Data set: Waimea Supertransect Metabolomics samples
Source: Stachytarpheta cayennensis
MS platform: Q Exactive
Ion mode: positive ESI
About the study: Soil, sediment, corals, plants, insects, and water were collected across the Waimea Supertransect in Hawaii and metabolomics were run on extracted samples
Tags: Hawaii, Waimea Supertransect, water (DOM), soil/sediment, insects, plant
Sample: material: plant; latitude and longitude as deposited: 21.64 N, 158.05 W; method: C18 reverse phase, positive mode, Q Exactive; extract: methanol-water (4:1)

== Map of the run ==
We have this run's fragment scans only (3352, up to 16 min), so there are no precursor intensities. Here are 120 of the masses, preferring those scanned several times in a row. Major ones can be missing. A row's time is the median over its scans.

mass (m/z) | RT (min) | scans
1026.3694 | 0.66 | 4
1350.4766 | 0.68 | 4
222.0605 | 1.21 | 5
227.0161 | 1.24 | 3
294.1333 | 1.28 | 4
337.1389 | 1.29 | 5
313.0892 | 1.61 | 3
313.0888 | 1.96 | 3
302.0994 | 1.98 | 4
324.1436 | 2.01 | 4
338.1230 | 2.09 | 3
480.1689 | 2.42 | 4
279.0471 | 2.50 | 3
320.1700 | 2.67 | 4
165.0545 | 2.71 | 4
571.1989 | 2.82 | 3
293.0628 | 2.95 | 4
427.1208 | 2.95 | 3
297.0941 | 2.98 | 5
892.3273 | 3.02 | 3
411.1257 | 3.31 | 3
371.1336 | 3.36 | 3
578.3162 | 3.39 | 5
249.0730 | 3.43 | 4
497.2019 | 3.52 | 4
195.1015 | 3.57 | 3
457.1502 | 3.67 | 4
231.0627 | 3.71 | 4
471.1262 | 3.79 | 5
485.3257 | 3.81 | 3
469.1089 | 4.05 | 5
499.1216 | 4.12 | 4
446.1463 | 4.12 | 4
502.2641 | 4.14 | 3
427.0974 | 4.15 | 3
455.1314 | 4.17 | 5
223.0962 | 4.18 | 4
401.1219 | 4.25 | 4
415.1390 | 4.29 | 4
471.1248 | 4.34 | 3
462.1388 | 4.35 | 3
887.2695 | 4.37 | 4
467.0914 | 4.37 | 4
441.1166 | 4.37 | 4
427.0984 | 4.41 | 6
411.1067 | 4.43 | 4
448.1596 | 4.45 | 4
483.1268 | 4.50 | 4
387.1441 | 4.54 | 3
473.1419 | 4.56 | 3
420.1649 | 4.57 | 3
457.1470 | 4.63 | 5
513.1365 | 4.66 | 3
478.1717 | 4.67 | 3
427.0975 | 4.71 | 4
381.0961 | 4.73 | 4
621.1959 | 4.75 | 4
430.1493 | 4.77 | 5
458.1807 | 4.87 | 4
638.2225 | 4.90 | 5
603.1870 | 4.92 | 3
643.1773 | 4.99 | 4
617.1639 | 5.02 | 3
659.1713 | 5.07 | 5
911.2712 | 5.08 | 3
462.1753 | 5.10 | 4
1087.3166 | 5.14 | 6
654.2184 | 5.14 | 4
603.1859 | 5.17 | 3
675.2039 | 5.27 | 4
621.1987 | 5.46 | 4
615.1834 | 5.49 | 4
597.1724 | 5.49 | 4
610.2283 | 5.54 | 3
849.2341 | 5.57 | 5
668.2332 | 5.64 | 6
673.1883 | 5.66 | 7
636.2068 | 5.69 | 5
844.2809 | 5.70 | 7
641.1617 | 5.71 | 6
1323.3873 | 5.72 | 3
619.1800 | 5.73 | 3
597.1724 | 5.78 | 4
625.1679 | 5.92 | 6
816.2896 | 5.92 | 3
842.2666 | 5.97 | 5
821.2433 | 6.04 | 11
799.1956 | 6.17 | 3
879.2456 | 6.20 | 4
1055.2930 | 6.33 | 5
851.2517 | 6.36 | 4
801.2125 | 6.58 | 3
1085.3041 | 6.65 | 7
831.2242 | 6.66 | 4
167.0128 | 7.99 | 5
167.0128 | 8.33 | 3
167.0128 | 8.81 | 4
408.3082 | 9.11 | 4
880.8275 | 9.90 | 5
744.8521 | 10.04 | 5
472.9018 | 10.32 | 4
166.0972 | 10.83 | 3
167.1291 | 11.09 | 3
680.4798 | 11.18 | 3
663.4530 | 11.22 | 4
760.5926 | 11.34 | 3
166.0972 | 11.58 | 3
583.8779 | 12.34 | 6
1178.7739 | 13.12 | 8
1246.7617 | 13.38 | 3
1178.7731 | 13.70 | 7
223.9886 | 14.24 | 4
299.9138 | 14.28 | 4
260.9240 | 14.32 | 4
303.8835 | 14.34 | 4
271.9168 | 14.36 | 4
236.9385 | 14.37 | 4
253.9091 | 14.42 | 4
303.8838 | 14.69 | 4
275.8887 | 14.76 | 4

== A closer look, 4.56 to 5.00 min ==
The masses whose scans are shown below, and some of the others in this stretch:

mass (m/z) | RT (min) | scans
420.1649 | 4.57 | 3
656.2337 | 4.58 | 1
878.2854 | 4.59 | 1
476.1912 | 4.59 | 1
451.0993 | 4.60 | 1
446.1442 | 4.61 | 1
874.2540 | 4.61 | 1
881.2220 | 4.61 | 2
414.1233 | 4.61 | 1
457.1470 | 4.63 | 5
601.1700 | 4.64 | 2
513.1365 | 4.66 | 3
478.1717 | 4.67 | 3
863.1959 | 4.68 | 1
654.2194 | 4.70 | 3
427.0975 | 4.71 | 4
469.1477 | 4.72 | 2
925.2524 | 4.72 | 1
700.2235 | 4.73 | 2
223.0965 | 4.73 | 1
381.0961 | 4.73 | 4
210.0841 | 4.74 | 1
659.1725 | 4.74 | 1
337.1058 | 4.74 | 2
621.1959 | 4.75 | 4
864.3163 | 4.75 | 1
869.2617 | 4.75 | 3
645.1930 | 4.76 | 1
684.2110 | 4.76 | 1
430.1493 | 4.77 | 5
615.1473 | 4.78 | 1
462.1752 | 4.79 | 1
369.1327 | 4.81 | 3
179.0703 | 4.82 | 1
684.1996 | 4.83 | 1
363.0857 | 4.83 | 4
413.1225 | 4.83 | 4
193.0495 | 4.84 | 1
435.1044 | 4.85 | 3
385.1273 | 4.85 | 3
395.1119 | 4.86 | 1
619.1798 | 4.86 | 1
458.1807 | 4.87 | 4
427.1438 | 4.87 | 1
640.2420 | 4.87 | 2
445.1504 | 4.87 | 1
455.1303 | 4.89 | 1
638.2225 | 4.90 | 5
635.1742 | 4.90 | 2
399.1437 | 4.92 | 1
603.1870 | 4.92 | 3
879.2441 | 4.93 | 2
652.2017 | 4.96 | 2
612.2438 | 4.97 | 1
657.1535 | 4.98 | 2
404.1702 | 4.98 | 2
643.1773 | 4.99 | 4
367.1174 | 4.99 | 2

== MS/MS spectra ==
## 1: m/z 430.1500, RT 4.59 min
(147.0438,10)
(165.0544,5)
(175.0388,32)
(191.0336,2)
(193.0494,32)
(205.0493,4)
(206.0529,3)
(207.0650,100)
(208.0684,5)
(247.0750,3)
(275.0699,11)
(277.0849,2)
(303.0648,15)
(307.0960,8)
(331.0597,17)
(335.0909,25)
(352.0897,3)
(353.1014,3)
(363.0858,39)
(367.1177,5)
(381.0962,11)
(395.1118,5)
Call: Ion formula C22H24NO8+; adduct and structure open. Estimated probability 0.98.
Assigned peaks: 381.0962 C21H17O7+; 367.1177 C21H19O6+ (loss of CH5NO2); 363.0858 C21H15O6+; 335.0909 C20H15O5+; 331.0597 C20H11O5+; 307.0960 C19H15O4+; 303.0648 C19H11O4+; 207.0650 C11H11O4+; 193.0494 C10H9O4+; 175.0388 C10H7O3+; 165.0544 C9H9O3+; 147.0438 C9H7O2+

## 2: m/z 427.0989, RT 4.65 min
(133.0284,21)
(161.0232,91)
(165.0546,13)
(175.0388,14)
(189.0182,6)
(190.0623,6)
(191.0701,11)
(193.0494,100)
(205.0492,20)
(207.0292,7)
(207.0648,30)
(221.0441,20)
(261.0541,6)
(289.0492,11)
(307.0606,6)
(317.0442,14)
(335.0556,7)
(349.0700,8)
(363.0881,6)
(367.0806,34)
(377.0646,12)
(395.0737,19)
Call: Ranked ion formulas (unconfirmed): C20H20NaO9+, score 0.37. Neutral losses: CH4O to 395.0737.

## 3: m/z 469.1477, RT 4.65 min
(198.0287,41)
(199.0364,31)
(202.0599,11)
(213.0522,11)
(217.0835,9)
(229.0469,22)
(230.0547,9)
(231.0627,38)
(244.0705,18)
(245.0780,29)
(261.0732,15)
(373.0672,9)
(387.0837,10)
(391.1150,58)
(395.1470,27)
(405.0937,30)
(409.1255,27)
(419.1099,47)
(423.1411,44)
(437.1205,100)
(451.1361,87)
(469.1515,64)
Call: Ranked ion formulas (unconfirmed): C18H30O12P+, score 0.34; C23H26NaO9+, score 0.15.

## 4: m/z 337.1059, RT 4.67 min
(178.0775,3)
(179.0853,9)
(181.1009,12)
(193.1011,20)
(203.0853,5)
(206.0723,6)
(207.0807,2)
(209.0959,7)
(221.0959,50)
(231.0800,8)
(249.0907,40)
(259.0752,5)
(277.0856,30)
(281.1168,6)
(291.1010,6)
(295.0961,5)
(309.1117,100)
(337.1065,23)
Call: Best ion formula, uncertain: C20H17O5+. Estimated probability 0.66.
Assigned peaks: 337.1065 precursor; 309.1117 C19H17O4+ (loss of CO); 295.0961 C18H15O4+ (loss of C2H2O); 281.1168 C18H17O3+ (loss of C2O2); 277.0856 C18H13O3+ (loss of C2H4O2); 259.0752 C18H11O2+ (loss of C2H6O3); 249.0907 C17H13O2+ (loss of C3H4O3); 231.0800 C17H11O+; 221.0959 C16H13O+; 209.0959 C15H13O+; 203.0853 C16H11+; 193.1011 C15H13+; 181.1009 C14H13+; 179.0853 C14H11+

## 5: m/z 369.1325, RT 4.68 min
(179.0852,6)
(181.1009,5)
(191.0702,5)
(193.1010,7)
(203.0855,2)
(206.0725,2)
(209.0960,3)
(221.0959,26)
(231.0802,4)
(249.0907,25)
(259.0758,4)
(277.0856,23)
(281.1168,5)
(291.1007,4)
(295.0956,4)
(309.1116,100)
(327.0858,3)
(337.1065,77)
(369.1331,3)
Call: Likely formula C21H20O6 ([M+H]+, ion C21H21O6+). Estimated probability 0.76.
Assigned peaks: 369.1331 precursor; 337.1065 C20H17O5+ (loss of CH4O); 309.1116 C19H17O4+ (loss of C2H4O2); 281.1168 C18H17O3+ (loss of C3H4O3); 277.0856 C18H13O3+ (loss of C3H8O3); 249.0907 C17H13O2+; 231.0802 C17H11O+; 221.0959 C16H13O+; 193.1010 C15H13+; 191.0702 C11H11O3+; 181.1009 C14H13+; 179.0852 C14H11+

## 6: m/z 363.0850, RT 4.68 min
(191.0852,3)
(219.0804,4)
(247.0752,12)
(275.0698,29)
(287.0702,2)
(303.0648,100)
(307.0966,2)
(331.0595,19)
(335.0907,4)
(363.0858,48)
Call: Best ion formula, uncertain: C21H15O6+. Estimated probability 0.81.
Assigned peaks: 363.0858 precursor; 331.0595 C20H11O5+ (loss of CH4O); 303.0648 C19H11O4+ (loss of C2H4O2); 275.0698 C18H11O3+ (loss of C3H4O3); 247.0752 C17H11O2+

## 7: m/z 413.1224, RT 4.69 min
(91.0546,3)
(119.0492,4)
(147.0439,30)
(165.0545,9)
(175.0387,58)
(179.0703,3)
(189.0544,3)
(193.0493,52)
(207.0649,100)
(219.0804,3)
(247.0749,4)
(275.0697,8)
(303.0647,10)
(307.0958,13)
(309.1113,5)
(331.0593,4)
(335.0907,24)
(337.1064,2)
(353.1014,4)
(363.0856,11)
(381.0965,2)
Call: Best ion formula, uncertain: C22H21O8+. Estimated probability 0.59.
Assigned peaks: 303.0647 C19H11O4+; 247.0749 C17H11O2+; 207.0649 C11H11O4+; 193.0493 C10H9O4+; 175.0387 C10H7O3+; 165.0545 C9H9O3+; 147.0439 C9H7O2+

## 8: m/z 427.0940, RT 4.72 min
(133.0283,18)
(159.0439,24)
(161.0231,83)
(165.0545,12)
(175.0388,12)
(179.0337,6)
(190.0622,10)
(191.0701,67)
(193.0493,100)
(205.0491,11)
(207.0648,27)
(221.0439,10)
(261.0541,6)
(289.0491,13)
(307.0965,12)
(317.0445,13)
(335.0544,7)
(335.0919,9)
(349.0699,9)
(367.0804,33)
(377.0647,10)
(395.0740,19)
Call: Reads as calcium adduct ion (CaC14H27O10S+). Estimated probability 0.67.

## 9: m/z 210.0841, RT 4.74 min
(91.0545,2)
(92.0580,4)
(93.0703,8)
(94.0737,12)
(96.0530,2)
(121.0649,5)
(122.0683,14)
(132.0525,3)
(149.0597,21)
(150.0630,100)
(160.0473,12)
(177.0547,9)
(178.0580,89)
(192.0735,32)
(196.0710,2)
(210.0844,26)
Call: Ion formula C11H13O4+; adduct and structure open. The selected precursor is its M+1 isotope peak.

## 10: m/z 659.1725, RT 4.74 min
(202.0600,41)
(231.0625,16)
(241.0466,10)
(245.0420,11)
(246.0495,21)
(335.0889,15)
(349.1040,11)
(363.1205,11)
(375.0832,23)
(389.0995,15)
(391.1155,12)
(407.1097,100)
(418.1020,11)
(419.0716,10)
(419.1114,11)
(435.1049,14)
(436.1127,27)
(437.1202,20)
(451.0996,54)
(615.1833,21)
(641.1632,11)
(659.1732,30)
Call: Likely formula C33H32O13 ([M+Na]+, ion C33H32NaO13+). Estimated probability 0.73.
Assigned peaks: 659.1732 precursor; 641.1632 C33H30NaO12+ (loss of H2O); 615.1833 C32H32NaO11+ (loss of CO2); 451.0996 C22H20NaO9+; 437.1202 C22H22NaO8+; 436.1127 C22H21NaO8+•; 435.1049 C22H20NaO8+; 419.1114 C22H20NaO7+; 418.1020 C22H19NaO7+•; 407.1097 C21H20NaO7+; 391.1155 C21H20NaO6+; 389.0995 C21H18NaO6+; 363.1205 C20H20NaO5+; 335.0889 C18H16NaO5+; 246.0495 C11H11NaO5+•; 245.0420 C11H10NaO5+; 231.0625 C11H12NaO4+; 202.0600 C10H11NaO3+•

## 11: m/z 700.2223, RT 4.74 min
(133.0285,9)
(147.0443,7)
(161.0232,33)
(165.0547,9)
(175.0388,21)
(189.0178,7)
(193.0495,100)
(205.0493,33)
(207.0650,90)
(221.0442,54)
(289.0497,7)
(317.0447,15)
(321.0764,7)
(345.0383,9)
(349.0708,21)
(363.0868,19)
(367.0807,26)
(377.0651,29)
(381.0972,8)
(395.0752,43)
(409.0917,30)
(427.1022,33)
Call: Ranked ion formulas (unconfirmed): C27H43NO18P+, score 0.10.

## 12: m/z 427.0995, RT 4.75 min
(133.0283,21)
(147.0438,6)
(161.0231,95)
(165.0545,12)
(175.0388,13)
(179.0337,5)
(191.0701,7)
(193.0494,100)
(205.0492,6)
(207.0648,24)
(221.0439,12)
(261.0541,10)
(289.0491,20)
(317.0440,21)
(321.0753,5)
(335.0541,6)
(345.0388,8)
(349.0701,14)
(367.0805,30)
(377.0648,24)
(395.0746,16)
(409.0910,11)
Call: Ranked ion formulas (unconfirmed): C20H20NaO9+, score 0.69. Top candidate: [M+Na]+ of C20H20O9. If C20H20NaO9+: fragment formulas: 409.0910 C20H18NaO8+, 395.0746 C19H16NaO8+, 367.0805 C18H16NaO7+, 335.0541 C17H12NaO6+, 321.0753 C19H13O5+, 207.0648 C11H11O4+, 205.0492 C11H9O4+, 193.0494 C10H9O4+, 191.0701 C11H11O3+, 179.0337 C9H7O4+, 175.0388 C10H7O3+, 165.0545 C9H9O3+, 161.0231 C9H5O3+, 147.0438 C9H7O2+, 133.0283 C8H5O2+. Neutral losses: H2O to 409.0910, CH4O to 395.0746, C2H4O2 to 367.0805.

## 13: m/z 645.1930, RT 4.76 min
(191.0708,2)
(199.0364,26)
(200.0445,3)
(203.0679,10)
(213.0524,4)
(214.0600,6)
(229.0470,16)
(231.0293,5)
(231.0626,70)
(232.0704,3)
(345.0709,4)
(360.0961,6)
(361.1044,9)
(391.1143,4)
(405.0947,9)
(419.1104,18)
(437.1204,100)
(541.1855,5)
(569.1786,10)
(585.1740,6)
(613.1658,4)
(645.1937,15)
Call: Likely formula C33H34O12 ([M+Na]+, ion C33H34NaO12+). Estimated probability 0.75.
Assigned peaks: 645.1937 precursor; 585.1740 C31H30NaO10+ (loss of C2H4O2); 569.1786 C31H30NaO9+ (loss of C2H4O3); 437.1204 C22H22NaO8+; 419.1104 C22H20NaO7+; 405.0947 C21H18NaO7+; 361.1044 C20H18NaO5+; 231.0626 C11H12NaO4+; 231.0293 C12H7O5+; 229.0470 C11H10NaO4+; 203.0679 C10H12NaO3+; 199.0364 C10H8NaO3+

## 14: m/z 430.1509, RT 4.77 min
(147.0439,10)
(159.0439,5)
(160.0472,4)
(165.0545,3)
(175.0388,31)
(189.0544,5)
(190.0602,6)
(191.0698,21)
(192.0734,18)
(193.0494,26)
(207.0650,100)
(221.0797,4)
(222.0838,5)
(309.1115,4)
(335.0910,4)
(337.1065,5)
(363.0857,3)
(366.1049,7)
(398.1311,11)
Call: Best ion formula, uncertain: C22H24NO8+. A better scan would help confirm this. Estimated probability 0.89.
Assigned peaks: 337.1065 C20H17O5+ (loss of C2H7NO3); 207.0650 C11H11O4+; 193.0494 C10H9O4+; 191.0698 C11H11O3+; 189.0544 C11H9O3+; 175.0388 C10H7O3+; 159.0439 C10H7O2+; 147.0439 C9H7O2+

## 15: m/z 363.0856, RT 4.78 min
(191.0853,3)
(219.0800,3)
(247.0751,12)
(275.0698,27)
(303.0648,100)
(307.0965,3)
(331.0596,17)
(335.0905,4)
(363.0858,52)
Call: Best ion formula, uncertain: C21H15O6+. Estimated probability 0.81.
Assigned peaks: 363.0858 precursor; 331.0596 C20H11O5+ (loss of CH4O); 303.0648 C19H11O4+ (loss of C2H4O2); 275.0698 C18H11O3+ (loss of C3H4O3); 247.0751 C17H11O2+

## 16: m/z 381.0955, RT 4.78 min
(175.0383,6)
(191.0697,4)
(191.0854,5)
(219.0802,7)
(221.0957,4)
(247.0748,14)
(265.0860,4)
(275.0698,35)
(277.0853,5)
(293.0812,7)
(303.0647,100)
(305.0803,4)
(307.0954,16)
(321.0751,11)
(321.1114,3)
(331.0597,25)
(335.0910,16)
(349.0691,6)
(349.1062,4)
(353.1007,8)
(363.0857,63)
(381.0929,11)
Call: Best ion formula, uncertain: C21H17O7+. Estimated probability 0.66.
Assigned peaks: 363.0857 C21H15O6+ (loss of H2O); 335.0910 C20H15O5+ (loss of CH2O2); 331.0597 C20H11O5+; 305.0803 C19H13O4+ (loss of C2H4O3); 303.0647 C19H11O4+ (loss of C2H6O3); 293.0812 C18H13O4+ (loss of C3H4O3); 219.0802 C16H11O+; 191.0854 C15H11+

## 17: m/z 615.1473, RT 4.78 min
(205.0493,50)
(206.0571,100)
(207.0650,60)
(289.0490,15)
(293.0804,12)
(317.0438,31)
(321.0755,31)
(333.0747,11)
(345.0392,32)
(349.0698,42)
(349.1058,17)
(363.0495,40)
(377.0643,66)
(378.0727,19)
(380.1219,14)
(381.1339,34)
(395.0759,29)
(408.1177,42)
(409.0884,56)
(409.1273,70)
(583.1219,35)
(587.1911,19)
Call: Ranked ion formulas (unconfirmed): C31H28NaO12+, score 0.14. Neutral losses: CH4O to 583.1219.

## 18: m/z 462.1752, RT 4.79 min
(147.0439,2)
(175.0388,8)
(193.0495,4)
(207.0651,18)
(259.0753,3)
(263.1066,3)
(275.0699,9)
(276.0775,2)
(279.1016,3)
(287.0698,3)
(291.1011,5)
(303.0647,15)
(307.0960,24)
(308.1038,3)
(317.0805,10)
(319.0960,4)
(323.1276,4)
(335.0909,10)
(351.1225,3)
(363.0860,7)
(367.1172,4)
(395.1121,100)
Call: Likely formula C23H24O9 ([M+NH4]+, ion C23H28NO9+). Estimated probability 0.98.
Assigned peaks: 395.1121 C22H19O7+; 363.0860 C21H15O6+; 335.0909 C20H15O5+; 323.1276 C20H19O4+; 319.0960 C20H15O4+; 317.0805 C20H13O4+; 207.0651 C11H11O4+; 193.0495 C10H9O4+; 175.0388 C10H7O3+

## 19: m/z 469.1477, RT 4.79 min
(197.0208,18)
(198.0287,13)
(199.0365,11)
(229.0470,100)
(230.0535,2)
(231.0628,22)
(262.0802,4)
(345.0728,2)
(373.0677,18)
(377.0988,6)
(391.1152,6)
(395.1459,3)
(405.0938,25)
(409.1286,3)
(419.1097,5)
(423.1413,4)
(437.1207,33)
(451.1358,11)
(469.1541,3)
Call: Ranked ion formulas (unconfirmed): C23H26NaO9+, score 0.21.

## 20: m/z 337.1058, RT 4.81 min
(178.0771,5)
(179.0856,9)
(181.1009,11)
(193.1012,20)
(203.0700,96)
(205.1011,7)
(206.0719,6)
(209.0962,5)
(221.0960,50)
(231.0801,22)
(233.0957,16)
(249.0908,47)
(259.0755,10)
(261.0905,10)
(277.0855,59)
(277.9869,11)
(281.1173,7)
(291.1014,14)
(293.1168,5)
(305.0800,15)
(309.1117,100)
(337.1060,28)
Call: Ion formula C20H17O5+; adduct and structure open. Possibly formed in the source. Estimated probability 0.96.
Assigned peaks: 337.1060 precursor; 309.1117 C19H17O4+ (loss of CO); 293.1168 C19H17O3+ (loss of CO2); 291.1014 C19H15O3+ (loss of CH2O2); 281.1173 C18H17O3+ (loss of C2O2); 277.0855 C18H13O3+ (loss of C2H4O2); 261.0905 C18H13O2+ (loss of C2H4O3); 259.0755 C18H11O2+ (loss of C2H6O3); 249.0908 C17H13O2+ (loss of C3H4O3); 233.0957 C17H13O+; 231.0801 C17H11O+; 221.0960 C16H13O+; 209.0962 C15H13O+; 205.1011 C16H13+; 203.0700 C12H11O3+; 193.1012 C15H13+; 181.1009 C14H13+; 179.0856 C14H11+

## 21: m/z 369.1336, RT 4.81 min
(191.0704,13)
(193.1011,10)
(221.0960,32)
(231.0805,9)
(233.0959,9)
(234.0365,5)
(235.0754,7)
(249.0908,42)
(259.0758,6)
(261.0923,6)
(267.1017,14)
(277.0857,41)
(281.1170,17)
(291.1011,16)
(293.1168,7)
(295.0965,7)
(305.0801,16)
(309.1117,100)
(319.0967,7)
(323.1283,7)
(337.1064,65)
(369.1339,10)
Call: Likely formula C21H20O6 ([M+H]+, ion C21H21O6+). Estimated probability 0.74.
Assigned peaks: 369.1339 precursor; 323.1283 C20H19O4+ (loss of CH2O2); 319.0967 C20H15O4+; 309.1117 C19H17O4+ (loss of C2H4O2); 295.0965 C18H15O4+ (loss of C3H6O2); 293.1168 C19H17O3+ (loss of C2H4O3); 291.1011 C19H15O3+ (loss of C2H6O3); 281.1170 C18H17O3+ (loss of C3H4O3); 277.0857 C18H13O3+ (loss of C3H8O3); 267.1017 C17H15O3+; 261.0923 C18H13O2+; 259.0758 C18H11O2+; 249.0908 C17H13O2+; 235.0754 C16H11O2+; 233.0959 C17H13O+; 231.0805 C17H11O+; 221.0960 C16H13O+; 193.1011 C15H13+; 191.0704 C11H11O3+

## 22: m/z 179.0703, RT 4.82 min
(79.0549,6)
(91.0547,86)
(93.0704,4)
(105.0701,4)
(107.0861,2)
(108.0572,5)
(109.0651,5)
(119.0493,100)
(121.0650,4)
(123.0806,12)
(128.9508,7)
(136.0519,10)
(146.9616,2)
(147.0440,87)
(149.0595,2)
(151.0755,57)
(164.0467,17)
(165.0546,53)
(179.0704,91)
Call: Level 3: related to the [M+H-H2O]+ ion of IsoFerulic acid, COc1ccc(C=CC(=O)O)cc1O, with +H2 (+2.0157 Da). Ion formula C10H11O3+. Likely change: two more hydrogens (a reduced form). Treat the relationship as a lead only.
Assigned peaks: 179.0704 precursor; 165.0546 C9H9O3+ (loss of CH2); 164.0467 C9H8O3+•; 151.0755 C9H11O2+ (loss of CO); 149.0595 C9H9O2+ (loss of CH2O); 147.0440 C9H7O2+ (loss of CH4O); 123.0806 C8H11O+ (loss of C2O2); 121.0650 C8H9O+ (loss of C2H2O2); 119.0493 C8H7O+ (loss of C2H4O2); 109.0651 C7H9O+ (loss of C3H2O2); 105.0701 C8H9+ (loss of C2H2O3); 93.0704 C7H9+ (loss of C3H2O3); 91.0547 C7H7+ (loss of C3H4O3); 79.0549 C6H7+

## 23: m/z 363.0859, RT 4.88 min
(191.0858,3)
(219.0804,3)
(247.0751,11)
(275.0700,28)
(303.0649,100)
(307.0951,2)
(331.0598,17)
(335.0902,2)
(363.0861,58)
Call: Best ion formula, uncertain: C21H15O6+. Estimated probability 0.81.
Assigned peaks: 363.0861 precursor; 331.0598 C20H11O5+ (loss of CH4O); 303.0649 C19H11O4+ (loss of C2H4O2); 275.0700 C18H11O3+ (loss of C3H4O3); 247.0751 C17H11O2+

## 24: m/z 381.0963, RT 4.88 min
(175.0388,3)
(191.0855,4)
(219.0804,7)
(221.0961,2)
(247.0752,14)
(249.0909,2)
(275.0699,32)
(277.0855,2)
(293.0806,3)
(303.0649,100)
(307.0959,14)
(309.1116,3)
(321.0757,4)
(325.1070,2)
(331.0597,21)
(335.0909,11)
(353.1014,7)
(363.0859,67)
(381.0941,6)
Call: Best ion formula, uncertain: C21H17O7+. Estimated probability 0.66.
Assigned peaks: 381.0941 precursor; 363.0859 C21H15O6+ (loss of H2O); 353.1014 C20H17O6+ (loss of CO); 335.0909 C20H15O5+ (loss of CH2O2); 331.0597 C20H11O5+; 321.0757 C19H13O5+ (loss of C2H4O2); 303.0649 C19H11O4+ (loss of C2H6O3); 275.0699 C18H11O3+; 247.0752 C17H11O2+; 219.0804 C16H11O+

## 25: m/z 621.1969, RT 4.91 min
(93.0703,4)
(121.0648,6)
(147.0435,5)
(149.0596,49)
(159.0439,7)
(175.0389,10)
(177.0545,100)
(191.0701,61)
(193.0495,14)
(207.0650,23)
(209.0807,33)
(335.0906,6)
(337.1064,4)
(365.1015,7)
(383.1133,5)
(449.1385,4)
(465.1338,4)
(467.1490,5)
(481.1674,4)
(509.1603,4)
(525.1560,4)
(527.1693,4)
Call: Likely formula C33H32O12 ([M+H]+, ion C33H33O12+). Another ion of the same compound would help confirm this. Estimated probability 0.80.
Assigned peaks: 525.1560 C31H25O8+; 481.1674 C30H25O6+; 467.1490 C29H23O6+; 383.1133 C21H19O7+; 365.1015 C21H17O6+; 209.0807 C11H13O4+; 207.0650 C11H11O4+; 193.0495 C10H9O4+; 191.0701 C11H11O3+; 177.0545 C10H9O3+; 175.0389 C10H7O3+; 159.0439 C10H7O2+; 149.0596 C9H9O2+; 147.0435 C9H7O2+; 121.0648 C8H9O+; 93.0703 C7H9+

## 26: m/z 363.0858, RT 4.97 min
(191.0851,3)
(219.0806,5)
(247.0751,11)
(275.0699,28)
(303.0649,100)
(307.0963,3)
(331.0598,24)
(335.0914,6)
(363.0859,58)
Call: Best ion formula, uncertain: C21H15O6+. Estimated probability 0.81.
Assigned peaks: 363.0859 precursor; 335.0914 C20H15O5+ (loss of CO); 331.0598 C20H11O5+ (loss of CH4O); 303.0649 C19H11O4+ (loss of C2H4O2); 275.0699 C18H11O3+ (loss of C3H4O3); 247.0751 C17H11O2+; 219.0806 C16H11O+

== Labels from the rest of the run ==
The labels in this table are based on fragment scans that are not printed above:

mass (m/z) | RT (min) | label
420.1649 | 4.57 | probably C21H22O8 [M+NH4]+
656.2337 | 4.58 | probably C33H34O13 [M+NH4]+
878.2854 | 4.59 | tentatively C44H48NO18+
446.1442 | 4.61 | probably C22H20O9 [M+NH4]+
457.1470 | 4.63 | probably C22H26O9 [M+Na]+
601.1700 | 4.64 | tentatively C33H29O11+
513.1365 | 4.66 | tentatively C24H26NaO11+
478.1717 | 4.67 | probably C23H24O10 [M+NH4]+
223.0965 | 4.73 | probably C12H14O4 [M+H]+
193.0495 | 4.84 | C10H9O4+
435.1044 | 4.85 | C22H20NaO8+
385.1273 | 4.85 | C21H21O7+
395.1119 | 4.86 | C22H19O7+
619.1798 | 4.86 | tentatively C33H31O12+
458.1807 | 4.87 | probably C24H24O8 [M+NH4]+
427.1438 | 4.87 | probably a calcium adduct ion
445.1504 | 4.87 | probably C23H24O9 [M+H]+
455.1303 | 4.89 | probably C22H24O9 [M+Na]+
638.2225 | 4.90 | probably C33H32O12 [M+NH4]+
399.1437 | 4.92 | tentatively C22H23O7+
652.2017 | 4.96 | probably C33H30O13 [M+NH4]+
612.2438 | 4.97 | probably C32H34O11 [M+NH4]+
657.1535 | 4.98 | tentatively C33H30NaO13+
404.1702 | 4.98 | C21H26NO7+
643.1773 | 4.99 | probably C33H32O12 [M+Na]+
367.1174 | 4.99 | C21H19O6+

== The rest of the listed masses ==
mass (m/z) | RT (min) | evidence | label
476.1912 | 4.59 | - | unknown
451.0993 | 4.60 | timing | probably [M+Na]+ of the molecule that gives 446.1442 (C22H20O9)
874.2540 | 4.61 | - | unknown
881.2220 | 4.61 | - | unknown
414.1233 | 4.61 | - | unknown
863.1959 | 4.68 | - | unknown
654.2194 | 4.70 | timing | probably [M+NH4]+ of the molecule that gives 659.1725 (C33H32O13)
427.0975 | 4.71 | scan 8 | probably a calcium adduct ion
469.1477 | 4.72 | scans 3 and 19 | unknown
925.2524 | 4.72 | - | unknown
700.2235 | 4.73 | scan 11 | unknown
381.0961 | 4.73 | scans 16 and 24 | tentatively C21H17O7+
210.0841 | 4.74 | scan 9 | perhaps an isotope peak of C11H13O4+
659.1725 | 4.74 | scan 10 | probably C33H32O13 [M+Na]+
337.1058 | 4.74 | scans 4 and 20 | tentatively C20H17O5+
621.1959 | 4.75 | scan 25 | probably C33H32O12 [M+H]+
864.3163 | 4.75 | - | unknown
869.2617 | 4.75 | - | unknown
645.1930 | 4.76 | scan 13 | probably C33H34O12 [M+Na]+
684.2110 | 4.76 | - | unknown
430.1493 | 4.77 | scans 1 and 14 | C22H24NO8+
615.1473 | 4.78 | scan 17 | unknown
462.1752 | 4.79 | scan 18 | probably C23H24O9 [M+NH4]+
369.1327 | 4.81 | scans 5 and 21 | probably C21H20O6 [M+H]+
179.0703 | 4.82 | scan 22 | C10H11O3+
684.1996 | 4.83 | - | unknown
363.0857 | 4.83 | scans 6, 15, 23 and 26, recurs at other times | tentatively C21H15O6+ (perhaps background, or a peak's tail)
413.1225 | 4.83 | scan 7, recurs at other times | tentatively C22H21O8+ (perhaps background, or a peak's tail)
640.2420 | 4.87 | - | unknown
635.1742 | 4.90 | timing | probably [M+H]+ of the molecule that gives 652.2017 (C33H30O13)
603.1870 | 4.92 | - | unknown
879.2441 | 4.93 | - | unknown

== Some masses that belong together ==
- At 4.61 min, 2 masses probably come from one molecule, C22H20O9: 446.1442 [M+NH4]+ and 451.0993 [M+Na]+.
- At 4.74 min, 2 masses probably come from one molecule, C33H32O13: 659.1725 [M+Na]+ and 654.2194 [M+NH4]+.
- At 4.96 min, 2 masses probably come from one molecule, C33H30O13: 652.2017 [M+NH4]+ and 635.1742 [M+H]+.